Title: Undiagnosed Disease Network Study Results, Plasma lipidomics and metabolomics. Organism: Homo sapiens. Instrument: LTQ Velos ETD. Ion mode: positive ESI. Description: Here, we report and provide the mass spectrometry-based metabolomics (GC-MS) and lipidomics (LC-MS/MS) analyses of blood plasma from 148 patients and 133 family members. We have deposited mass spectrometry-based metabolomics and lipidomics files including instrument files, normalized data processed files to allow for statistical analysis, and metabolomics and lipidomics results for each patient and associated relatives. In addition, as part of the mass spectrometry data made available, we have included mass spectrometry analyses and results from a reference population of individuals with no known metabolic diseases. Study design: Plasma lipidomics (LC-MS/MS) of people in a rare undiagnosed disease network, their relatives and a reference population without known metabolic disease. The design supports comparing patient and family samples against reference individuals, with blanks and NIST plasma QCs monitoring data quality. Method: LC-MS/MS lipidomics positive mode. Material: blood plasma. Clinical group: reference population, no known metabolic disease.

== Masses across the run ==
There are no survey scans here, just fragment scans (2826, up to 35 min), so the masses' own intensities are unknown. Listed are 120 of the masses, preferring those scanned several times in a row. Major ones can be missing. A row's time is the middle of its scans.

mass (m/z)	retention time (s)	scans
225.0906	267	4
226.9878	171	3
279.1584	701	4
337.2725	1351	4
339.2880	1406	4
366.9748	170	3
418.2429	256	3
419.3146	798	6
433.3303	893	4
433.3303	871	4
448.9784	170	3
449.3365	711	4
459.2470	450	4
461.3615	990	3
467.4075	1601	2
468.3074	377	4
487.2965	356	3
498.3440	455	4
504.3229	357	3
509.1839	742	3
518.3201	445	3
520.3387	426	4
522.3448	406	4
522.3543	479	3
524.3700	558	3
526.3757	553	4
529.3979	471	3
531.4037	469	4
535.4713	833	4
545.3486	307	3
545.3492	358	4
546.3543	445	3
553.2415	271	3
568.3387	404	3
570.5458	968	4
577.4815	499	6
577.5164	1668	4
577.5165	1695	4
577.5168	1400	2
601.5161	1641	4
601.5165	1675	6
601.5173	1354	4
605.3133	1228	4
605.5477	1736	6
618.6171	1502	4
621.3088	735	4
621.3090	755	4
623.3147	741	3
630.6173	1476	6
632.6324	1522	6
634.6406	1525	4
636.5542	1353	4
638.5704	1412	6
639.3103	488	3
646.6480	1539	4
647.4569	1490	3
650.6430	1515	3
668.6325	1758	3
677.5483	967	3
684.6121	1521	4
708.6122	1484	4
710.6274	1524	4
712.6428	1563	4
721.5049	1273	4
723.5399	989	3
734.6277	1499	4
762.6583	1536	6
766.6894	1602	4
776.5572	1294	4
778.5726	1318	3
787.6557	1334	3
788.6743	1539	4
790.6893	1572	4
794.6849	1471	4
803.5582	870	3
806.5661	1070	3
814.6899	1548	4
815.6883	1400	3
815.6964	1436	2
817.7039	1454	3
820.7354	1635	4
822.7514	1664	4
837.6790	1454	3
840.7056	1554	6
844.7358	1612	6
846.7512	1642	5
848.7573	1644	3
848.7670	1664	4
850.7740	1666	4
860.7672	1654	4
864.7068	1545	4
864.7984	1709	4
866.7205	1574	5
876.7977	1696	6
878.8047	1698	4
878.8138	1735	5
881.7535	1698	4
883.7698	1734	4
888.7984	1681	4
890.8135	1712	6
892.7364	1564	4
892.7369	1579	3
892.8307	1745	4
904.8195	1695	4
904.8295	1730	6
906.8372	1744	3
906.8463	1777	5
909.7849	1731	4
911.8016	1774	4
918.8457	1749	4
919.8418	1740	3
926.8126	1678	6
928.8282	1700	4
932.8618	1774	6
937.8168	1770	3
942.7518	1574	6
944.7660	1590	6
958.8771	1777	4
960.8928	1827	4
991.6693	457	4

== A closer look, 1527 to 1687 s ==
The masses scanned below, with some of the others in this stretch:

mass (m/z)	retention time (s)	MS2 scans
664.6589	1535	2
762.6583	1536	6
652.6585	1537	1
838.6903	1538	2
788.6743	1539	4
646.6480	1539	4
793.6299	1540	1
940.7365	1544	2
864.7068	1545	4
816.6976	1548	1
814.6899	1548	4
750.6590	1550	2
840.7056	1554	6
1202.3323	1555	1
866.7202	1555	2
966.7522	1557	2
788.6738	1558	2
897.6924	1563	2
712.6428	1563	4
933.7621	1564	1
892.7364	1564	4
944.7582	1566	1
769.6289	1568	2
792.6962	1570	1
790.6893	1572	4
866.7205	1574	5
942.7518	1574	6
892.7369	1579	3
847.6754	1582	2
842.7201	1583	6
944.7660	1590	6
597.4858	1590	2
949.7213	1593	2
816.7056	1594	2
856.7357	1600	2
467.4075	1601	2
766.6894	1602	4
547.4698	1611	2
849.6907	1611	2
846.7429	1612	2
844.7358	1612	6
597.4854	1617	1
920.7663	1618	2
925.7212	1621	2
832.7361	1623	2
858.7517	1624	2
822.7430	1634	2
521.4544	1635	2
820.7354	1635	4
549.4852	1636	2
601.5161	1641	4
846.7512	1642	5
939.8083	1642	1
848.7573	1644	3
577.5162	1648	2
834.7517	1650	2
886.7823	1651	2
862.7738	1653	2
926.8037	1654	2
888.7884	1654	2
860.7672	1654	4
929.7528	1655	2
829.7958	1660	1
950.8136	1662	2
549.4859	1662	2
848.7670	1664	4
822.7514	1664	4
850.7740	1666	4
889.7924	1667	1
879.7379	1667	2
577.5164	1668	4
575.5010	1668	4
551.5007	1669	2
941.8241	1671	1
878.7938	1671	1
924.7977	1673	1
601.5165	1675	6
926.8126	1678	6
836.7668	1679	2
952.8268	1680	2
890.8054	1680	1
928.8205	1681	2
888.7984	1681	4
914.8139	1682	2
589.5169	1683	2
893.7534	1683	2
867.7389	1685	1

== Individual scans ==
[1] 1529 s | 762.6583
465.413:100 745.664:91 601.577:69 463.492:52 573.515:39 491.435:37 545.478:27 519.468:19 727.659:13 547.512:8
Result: Best ion formula, uncertain: C47H88NO6+. This scan alone may not settle the call.

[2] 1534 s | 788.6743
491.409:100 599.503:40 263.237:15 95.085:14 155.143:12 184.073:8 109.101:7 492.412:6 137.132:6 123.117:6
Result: triacylglycerol; TG 46:4; C49H86O6; [M+NH4]+.
Peaks:
  m/z 95.085 C7H11+
  m/z 109.101 C8H13+
  m/z 123.117 C9H15+
  m/z 137.132 C10H17+
  m/z 155.143 C10H19O+
  m/z 263.237 C18H31O+
  m/z 491.409 C31H55O4+
  m/z 599.503 C39H67O4+

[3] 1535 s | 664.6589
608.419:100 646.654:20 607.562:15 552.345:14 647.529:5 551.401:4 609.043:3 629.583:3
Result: Best ion formula, uncertain: C43H86NO3+. This scan alone may not settle the call. Much of the strong signal is not assigned to this ion.

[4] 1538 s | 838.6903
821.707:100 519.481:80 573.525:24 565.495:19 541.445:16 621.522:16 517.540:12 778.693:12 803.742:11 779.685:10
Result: Best ion formula, uncertain: C53H92NO6+.

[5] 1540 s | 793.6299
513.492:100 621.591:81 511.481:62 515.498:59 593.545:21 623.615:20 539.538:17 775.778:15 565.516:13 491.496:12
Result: Appears at about the same time as scan 2, and together they fit one molecule, C49H86O6, as [M+NH4]+ there and [M+Na]+ here. So this ion is probably C49H86NaO6+.

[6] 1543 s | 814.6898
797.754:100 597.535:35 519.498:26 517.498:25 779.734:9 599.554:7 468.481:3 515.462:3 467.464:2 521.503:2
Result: Ion formula C51H92NO6+; adduct and structure open. This scan alone may not settle the call. Much of the strong signal is not assigned to this ion.

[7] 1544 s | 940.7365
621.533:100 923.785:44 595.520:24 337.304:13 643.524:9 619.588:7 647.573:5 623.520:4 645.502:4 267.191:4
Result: Best ion formula, uncertain: C61H98NO6+. Confidence 0.89.
Peaks:
  m/z 595.520 C44H67+
  m/z 621.533 C38H71NO5+•
  m/z 623.520 C45H67O+
  m/z 647.573 C45H75O2+

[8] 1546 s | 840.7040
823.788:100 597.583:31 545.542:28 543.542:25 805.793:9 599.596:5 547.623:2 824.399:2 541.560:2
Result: Best ion formula, uncertain: C53H94NO6+. Much of the strong signal is not assigned to this ion.

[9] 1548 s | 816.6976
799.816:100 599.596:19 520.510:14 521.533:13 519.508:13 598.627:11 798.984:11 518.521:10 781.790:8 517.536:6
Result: Best ion formula, uncertain: C51H92NO6+. What was isolated is the M+2 isotope of that ion.

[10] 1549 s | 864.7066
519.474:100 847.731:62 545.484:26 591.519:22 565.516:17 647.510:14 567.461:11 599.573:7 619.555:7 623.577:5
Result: Best ion formula, uncertain: C55H94NO6+.

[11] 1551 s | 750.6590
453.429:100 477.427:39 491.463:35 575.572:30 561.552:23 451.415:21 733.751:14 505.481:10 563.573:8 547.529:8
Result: Best ion formula, uncertain: C46H88NO6+. This scan alone may not settle the call.

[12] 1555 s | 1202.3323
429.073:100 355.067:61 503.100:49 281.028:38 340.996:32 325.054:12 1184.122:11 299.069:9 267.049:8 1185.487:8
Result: Reads as siloxane background ion. This scan alone may not settle the call. Confidence 0.93.

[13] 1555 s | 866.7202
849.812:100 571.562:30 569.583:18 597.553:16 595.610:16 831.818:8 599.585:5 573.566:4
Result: Best ion formula, uncertain: C55H96NO6+. Much of the strong signal is not assigned to this ion.

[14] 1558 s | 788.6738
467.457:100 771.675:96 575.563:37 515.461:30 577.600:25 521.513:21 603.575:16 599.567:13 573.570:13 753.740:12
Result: Best ion formula, uncertain: C49H90NO6+.

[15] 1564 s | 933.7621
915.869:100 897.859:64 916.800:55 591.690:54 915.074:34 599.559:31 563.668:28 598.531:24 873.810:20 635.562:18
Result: Best ion formula, uncertain: C59H101N2O6+. This ion alone may not settle the call.

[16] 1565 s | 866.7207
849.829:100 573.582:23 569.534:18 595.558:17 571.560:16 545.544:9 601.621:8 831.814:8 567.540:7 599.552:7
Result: Best ion formula, uncertain: C55H96NO6+. Much of the strong signal is not assigned to this ion.

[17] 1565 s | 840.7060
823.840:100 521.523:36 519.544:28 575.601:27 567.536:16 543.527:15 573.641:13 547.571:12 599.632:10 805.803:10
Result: Best ion formula, uncertain: C53H94NO6+. Much of the strong signal is not assigned to this ion.

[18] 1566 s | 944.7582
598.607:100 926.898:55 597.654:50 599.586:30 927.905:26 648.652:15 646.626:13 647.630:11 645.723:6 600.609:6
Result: Best ion formula, uncertain: C61H100NO6+. What was isolated is the M+2 isotope of that ion.

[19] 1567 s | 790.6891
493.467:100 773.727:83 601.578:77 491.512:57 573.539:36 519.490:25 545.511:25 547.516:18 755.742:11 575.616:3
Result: Ion formula C49H92NO6+; adduct and structure open. This scan alone may not settle the call.

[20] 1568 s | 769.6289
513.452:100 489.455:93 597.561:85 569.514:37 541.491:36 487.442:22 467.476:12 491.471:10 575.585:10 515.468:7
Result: C47H86NaO6+; most likely C47H86O6 as [M+Na]+. No structure assigned. Confidence 0.87. Likely class: Glycerolipids. This scan alone may not settle the call.
Peaks:
  m/z 513.452 C31H61O5+
  m/z 569.514 C35H69O5+
  m/z 597.561 C41H73O2+

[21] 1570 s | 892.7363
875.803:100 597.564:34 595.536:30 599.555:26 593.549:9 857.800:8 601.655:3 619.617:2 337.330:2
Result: Best ion formula, uncertain: C57H98NO6+. Much of the strong signal is not assigned to this ion.

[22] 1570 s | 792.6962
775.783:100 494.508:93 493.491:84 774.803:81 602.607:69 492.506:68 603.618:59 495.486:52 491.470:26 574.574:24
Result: Best ion formula, uncertain: C49H92NO6+. What was isolated is the M+2 isotope of that ion.

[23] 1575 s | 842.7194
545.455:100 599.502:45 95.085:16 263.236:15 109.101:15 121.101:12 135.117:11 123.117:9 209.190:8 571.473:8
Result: Level 3: TG 50:5 | C53H92O6 | [M+NH4]+. Sum composition; the individual chains are not resolved.
Peaks:
  m/z 95.085 C7H11+
  m/z 109.101 C8H13+
  m/z 121.101 C9H13+
  m/z 123.117 C9H15+
  m/z 135.117 C10H15+
  m/z 209.190 C14H25O+
  m/z 263.236 C18H31O+
  m/z 545.455 C35H61O4+
  m/z 571.473 C37H63O4+
  m/z 599.502 C39H67O4+

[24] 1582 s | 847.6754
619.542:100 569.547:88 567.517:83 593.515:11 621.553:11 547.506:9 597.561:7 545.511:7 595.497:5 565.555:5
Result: Comes out with scan 23, and the two masses fit one molecule, C53H92O6, as [M+NH4]+ there and [M+Na]+ here. That would make the ion C53H92NaO6+.
Peaks:
  m/z 545.511 C33H69O5+
  m/z 565.555 C37H73O3+
  m/z 569.547 C36H73O4+
  m/z 593.515 C37H69O5+
  m/z 597.561 C41H73O2+

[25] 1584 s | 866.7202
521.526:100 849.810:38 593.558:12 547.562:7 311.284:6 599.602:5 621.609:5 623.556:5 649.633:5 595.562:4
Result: Best ion formula, uncertain: C55H96NO6+.
Peaks:
  m/z 521.526 C35H69O2+

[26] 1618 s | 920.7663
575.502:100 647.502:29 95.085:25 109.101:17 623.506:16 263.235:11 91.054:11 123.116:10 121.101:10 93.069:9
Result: Lipid: TG 56:8 (C59H98O6, [M+NH4]+).
Peaks:
  m/z 91.054 C7H7+
  m/z 93.069 C7H9+
  m/z 95.085 C7H11+
  m/z 109.101 C8H13+
  m/z 121.101 C9H13+
  m/z 123.116 C9H15+
  m/z 263.235 C18H31O+
  m/z 575.502 C37H67O4+
  m/z 647.502 C43H67O4+

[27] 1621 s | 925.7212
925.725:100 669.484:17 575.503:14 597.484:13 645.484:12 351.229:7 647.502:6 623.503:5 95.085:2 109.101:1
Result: Comes out with scan 26, and the two masses fit one molecule, C59H98O6, as [M+NH4]+ there and [M+Na]+ here. That would make the ion C59H98NaO6+.
Peaks:
  m/z 95.085 C7H11+
  m/z 109.101 C8H13+
  m/z 351.229 C22H32NaO2+
  m/z 575.503 C37H67O4+
  m/z 623.503 C41H67O4+
  m/z 669.484 C43H66NaO4+
  m/z 925.725 C59H98NaO6+ precursor

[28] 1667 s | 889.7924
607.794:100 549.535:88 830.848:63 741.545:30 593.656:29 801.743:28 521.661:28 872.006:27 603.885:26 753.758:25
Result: Best ion formula, uncertain: C55H105N2O6+. This ion alone may not settle the call.

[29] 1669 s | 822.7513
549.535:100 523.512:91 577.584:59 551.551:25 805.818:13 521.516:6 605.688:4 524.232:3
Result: Best ion formula, uncertain: C51H100NO6+. This scan alone may not settle the call.

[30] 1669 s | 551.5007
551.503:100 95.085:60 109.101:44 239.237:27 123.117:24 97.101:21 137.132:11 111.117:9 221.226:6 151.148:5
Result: Ion formula C35H67O4+; adduct and structure open. Confidence 1.00.
Peaks:
  m/z 95.085 C7H11+
  m/z 97.101 C7H13+
  m/z 109.101 C8H13+
  m/z 111.117 C8H15+
  m/z 123.117 C9H15+
  m/z 137.132 C10H17+
  m/z 151.148 C11H19+
  m/z 221.226 C16H29+
  m/z 239.237 C16H31O+
  m/z 551.503 C35H67O4+ precursor

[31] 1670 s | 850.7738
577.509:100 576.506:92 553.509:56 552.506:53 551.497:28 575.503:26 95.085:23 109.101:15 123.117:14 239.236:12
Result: Ion formula C53H102NO6+; adduct and structure open. What was isolated is the M+2 isotope of that ion.

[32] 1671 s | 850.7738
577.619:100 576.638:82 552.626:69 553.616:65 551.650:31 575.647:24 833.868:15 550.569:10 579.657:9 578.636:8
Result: Best ion formula, uncertain: C53H102NO6+. What was isolated is the M+2 isotope of that ion.

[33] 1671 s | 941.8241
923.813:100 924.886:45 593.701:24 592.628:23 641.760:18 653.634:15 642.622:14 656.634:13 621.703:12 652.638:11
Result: Ion formula C59H109N2O6+; adduct and structure open. This ion alone may not settle the call. Confidence 0.95.
Peaks:
  m/z 621.703 C42H89N2+
  m/z 652.638 C45H82NO+
  m/z 653.634 C44H81N2O+
  m/z 656.634 C44H82NO2+
  m/z 923.813 C59H107N2O5+

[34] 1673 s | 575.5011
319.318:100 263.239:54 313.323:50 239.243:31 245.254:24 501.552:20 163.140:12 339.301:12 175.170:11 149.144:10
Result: Ion formula C37H67O4+; adduct and structure open. This scan alone may not settle the call.

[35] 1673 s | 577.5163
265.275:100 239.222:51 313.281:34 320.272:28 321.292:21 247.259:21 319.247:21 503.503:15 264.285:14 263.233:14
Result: Ion formula C37H69O4+; adduct and structure open. This scan alone may not settle the call.

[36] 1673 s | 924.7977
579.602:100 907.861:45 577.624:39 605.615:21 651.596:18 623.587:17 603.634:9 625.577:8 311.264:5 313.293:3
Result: Best ion formula, uncertain: C59H106NO6+. Much of the strong signal is not assigned to this ion.

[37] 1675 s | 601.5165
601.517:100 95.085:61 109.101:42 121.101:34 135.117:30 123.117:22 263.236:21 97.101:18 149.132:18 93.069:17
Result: C39H69O4+; most likely C39H70O5 as [M+H-H2O]+. No structure assigned. Confidence 0.85.
Peaks:
  m/z 93.069 C7H9+
  m/z 95.085 C7H11+
  m/z 97.101 C7H13+
  m/z 109.101 C8H13+
  m/z 121.101 C9H13+
  m/z 123.117 C9H15+
  m/z 135.117 C10H15+
  m/z 149.132 C11H17+
  m/z 263.236 C18H31O+
  m/z 601.517 C39H69O4+ precursor

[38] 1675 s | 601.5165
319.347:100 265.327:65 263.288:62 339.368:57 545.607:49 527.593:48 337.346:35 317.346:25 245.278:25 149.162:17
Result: Best ion formula, uncertain: C39H69O4+. This scan alone may not settle the call. Much of the strong signal is not assigned to this ion.

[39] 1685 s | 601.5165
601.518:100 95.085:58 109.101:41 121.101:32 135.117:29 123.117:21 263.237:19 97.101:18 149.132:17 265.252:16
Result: Best ion formula, uncertain: C39H69O4+. Confidence 0.85.
Peaks:
  m/z 95.085 C7H11+
  m/z 97.101 C7H13+
  m/z 109.101 C8H13+
  m/z 121.101 C9H13+
  m/z 123.117 C9H15+
  m/z 135.117 C10H15+
  m/z 149.132 C11H17+
  m/z 263.237 C18H31O+
  m/z 265.252 C18H33O+
  m/z 601.518 C39H69O4+ precursor

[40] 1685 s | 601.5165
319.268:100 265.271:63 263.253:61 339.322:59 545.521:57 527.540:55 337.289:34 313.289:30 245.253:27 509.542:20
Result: Best ion formula, uncertain: C39H69O4+. Much of the strong signal is not assigned to this ion.

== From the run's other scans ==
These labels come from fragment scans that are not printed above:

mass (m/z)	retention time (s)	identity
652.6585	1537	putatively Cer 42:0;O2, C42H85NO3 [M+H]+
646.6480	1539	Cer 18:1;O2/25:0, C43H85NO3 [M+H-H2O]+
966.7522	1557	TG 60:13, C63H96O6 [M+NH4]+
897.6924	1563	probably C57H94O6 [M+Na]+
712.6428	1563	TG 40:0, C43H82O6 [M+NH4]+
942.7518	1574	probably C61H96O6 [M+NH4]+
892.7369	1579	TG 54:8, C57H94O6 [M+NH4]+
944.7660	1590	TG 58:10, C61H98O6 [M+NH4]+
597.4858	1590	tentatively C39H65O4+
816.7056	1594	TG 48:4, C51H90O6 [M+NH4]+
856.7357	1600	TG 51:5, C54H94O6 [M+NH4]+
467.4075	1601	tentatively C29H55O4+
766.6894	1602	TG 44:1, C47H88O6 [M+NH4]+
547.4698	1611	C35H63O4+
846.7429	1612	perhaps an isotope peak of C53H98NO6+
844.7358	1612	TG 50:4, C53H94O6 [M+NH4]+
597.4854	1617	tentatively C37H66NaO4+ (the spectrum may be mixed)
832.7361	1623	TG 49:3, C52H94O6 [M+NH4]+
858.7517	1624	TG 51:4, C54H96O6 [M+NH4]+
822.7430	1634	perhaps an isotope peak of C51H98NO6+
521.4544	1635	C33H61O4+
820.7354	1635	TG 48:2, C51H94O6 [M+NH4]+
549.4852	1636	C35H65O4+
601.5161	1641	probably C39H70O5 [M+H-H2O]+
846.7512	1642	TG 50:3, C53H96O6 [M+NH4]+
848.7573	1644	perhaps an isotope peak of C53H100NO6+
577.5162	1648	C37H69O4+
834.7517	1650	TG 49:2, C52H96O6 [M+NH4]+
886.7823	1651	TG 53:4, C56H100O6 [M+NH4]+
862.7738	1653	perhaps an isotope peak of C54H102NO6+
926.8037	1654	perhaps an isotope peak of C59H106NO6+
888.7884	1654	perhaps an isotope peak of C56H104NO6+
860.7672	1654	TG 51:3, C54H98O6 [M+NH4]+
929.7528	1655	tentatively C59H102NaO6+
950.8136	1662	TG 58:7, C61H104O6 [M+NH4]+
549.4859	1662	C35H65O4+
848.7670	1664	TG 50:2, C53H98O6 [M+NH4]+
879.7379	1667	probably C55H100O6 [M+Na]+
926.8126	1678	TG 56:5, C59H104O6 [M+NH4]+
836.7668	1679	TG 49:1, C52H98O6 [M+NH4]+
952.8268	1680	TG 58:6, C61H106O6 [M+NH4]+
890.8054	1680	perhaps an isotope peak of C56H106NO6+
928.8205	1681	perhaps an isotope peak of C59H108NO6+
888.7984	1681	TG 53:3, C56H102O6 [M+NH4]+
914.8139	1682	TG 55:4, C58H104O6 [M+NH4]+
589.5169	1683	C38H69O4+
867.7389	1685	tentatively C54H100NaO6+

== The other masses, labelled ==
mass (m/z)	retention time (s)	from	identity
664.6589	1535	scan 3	tentatively C43H86NO3+ (the spectrum may be mixed)
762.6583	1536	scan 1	tentatively C47H88NO6+
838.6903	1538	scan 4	tentatively C53H92NO6+
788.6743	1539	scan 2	TG 46:4, C49H86O6 [M+NH4]+
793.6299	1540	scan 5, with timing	probably [M+Na]+ of the molecule that gives 788.6743 (TG 46:4)
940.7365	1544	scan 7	tentatively C61H98NO6+
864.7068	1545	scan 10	tentatively C55H94NO6+
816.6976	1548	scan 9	perhaps an isotope peak of C51H92NO6+
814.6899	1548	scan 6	probably C51H92NO6+ (the spectrum may be mixed)
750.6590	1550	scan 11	tentatively C46H88NO6+
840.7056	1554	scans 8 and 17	tentatively C53H94NO6+ (the spectrum may be mixed)
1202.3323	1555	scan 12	probably a siloxane background ion
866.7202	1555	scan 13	tentatively C55H96NO6+ (the spectrum may be mixed)
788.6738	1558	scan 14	tentatively C49H90NO6+
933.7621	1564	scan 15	tentatively C59H101N2O6+
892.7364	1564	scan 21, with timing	probably [M+NH4]+ of the molecule that gives 897.6924 (C57H94O6)
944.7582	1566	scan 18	perhaps an isotope peak of C61H100NO6+
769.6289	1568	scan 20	probably C47H86O6 [M+Na]+
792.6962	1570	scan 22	perhaps an isotope peak of C49H92NO6+
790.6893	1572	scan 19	probably C49H92NO6+
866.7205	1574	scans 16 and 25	tentatively C55H96NO6+ (the spectrum may be mixed)
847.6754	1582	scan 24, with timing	probably [M+Na]+ of the molecule that gives 842.7201 (TG 50:5)
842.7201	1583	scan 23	TG 50:5, C53H92O6 [M+NH4]+
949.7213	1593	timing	probably [M+Na]+ of the molecule that gives 944.7660 (TG 58:10)
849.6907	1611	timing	probably [M+Na]+ of the molecule that gives 844.7358 (TG 50:4)
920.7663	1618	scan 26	TG 56:8, C59H98O6 [M+NH4]+
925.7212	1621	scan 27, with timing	probably [M+Na]+ of the molecule that gives 920.7663 (TG 56:8)
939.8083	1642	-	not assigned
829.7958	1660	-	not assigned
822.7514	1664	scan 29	tentatively C51H100NO6+
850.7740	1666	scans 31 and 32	perhaps an isotope peak of C53H102NO6+
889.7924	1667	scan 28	tentatively C55H105N2O6+
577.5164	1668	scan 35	probably C37H69O4+
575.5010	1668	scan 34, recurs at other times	probably C37H67O4+ (perhaps background, or a peak's tail)
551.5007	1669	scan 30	C35H67O4+
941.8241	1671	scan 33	probably C59H109N2O6+
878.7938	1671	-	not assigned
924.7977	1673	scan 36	tentatively C59H106NO6+ (the spectrum may be mixed)
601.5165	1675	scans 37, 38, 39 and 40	probably C39H70O5 [M+H-H2O]+
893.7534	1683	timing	probably [M+Na]+ of the molecule that gives 888.7984 (TG 53:3)

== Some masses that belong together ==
- At 1539 s, 2 masses probably come from one molecule, TG 46:4 (C49H86O6): 788.6743 [M+NH4]+ and 793.6299 [M+Na]+.
- At 1563 s, 2 masses probably come from one molecule, C57H94O6: 897.6924 [M+Na]+ and 892.7364 [M+NH4]+.
- At 1583 s, 2 masses probably come from one molecule, TG 50:5 (C53H92O6): 842.7201 [M+NH4]+ and 847.6754 [M+Na]+.
- At 1590 s, 2 masses probably come from one molecule, TG 58:10 (C61H98O6): 944.7660 [M+NH4]+ and 949.7213 [M+Na]+.
- At 1612 s, 2 masses probably come from one molecule, TG 50:4 (C53H94O6): 844.7358 [M+NH4]+ and 849.6907 [M+Na]+.
- At 1618 s, 2 masses probably come from one molecule, TG 56:8 (C59H98O6): 920.7663 [M+NH4]+ and 925.7212 [M+Na]+.
- At 1681 s, 2 masses probably come from one molecule, TG 53:3 (C56H102O6): 888.7984 [M+NH4]+ and 893.7534 [M+Na]+.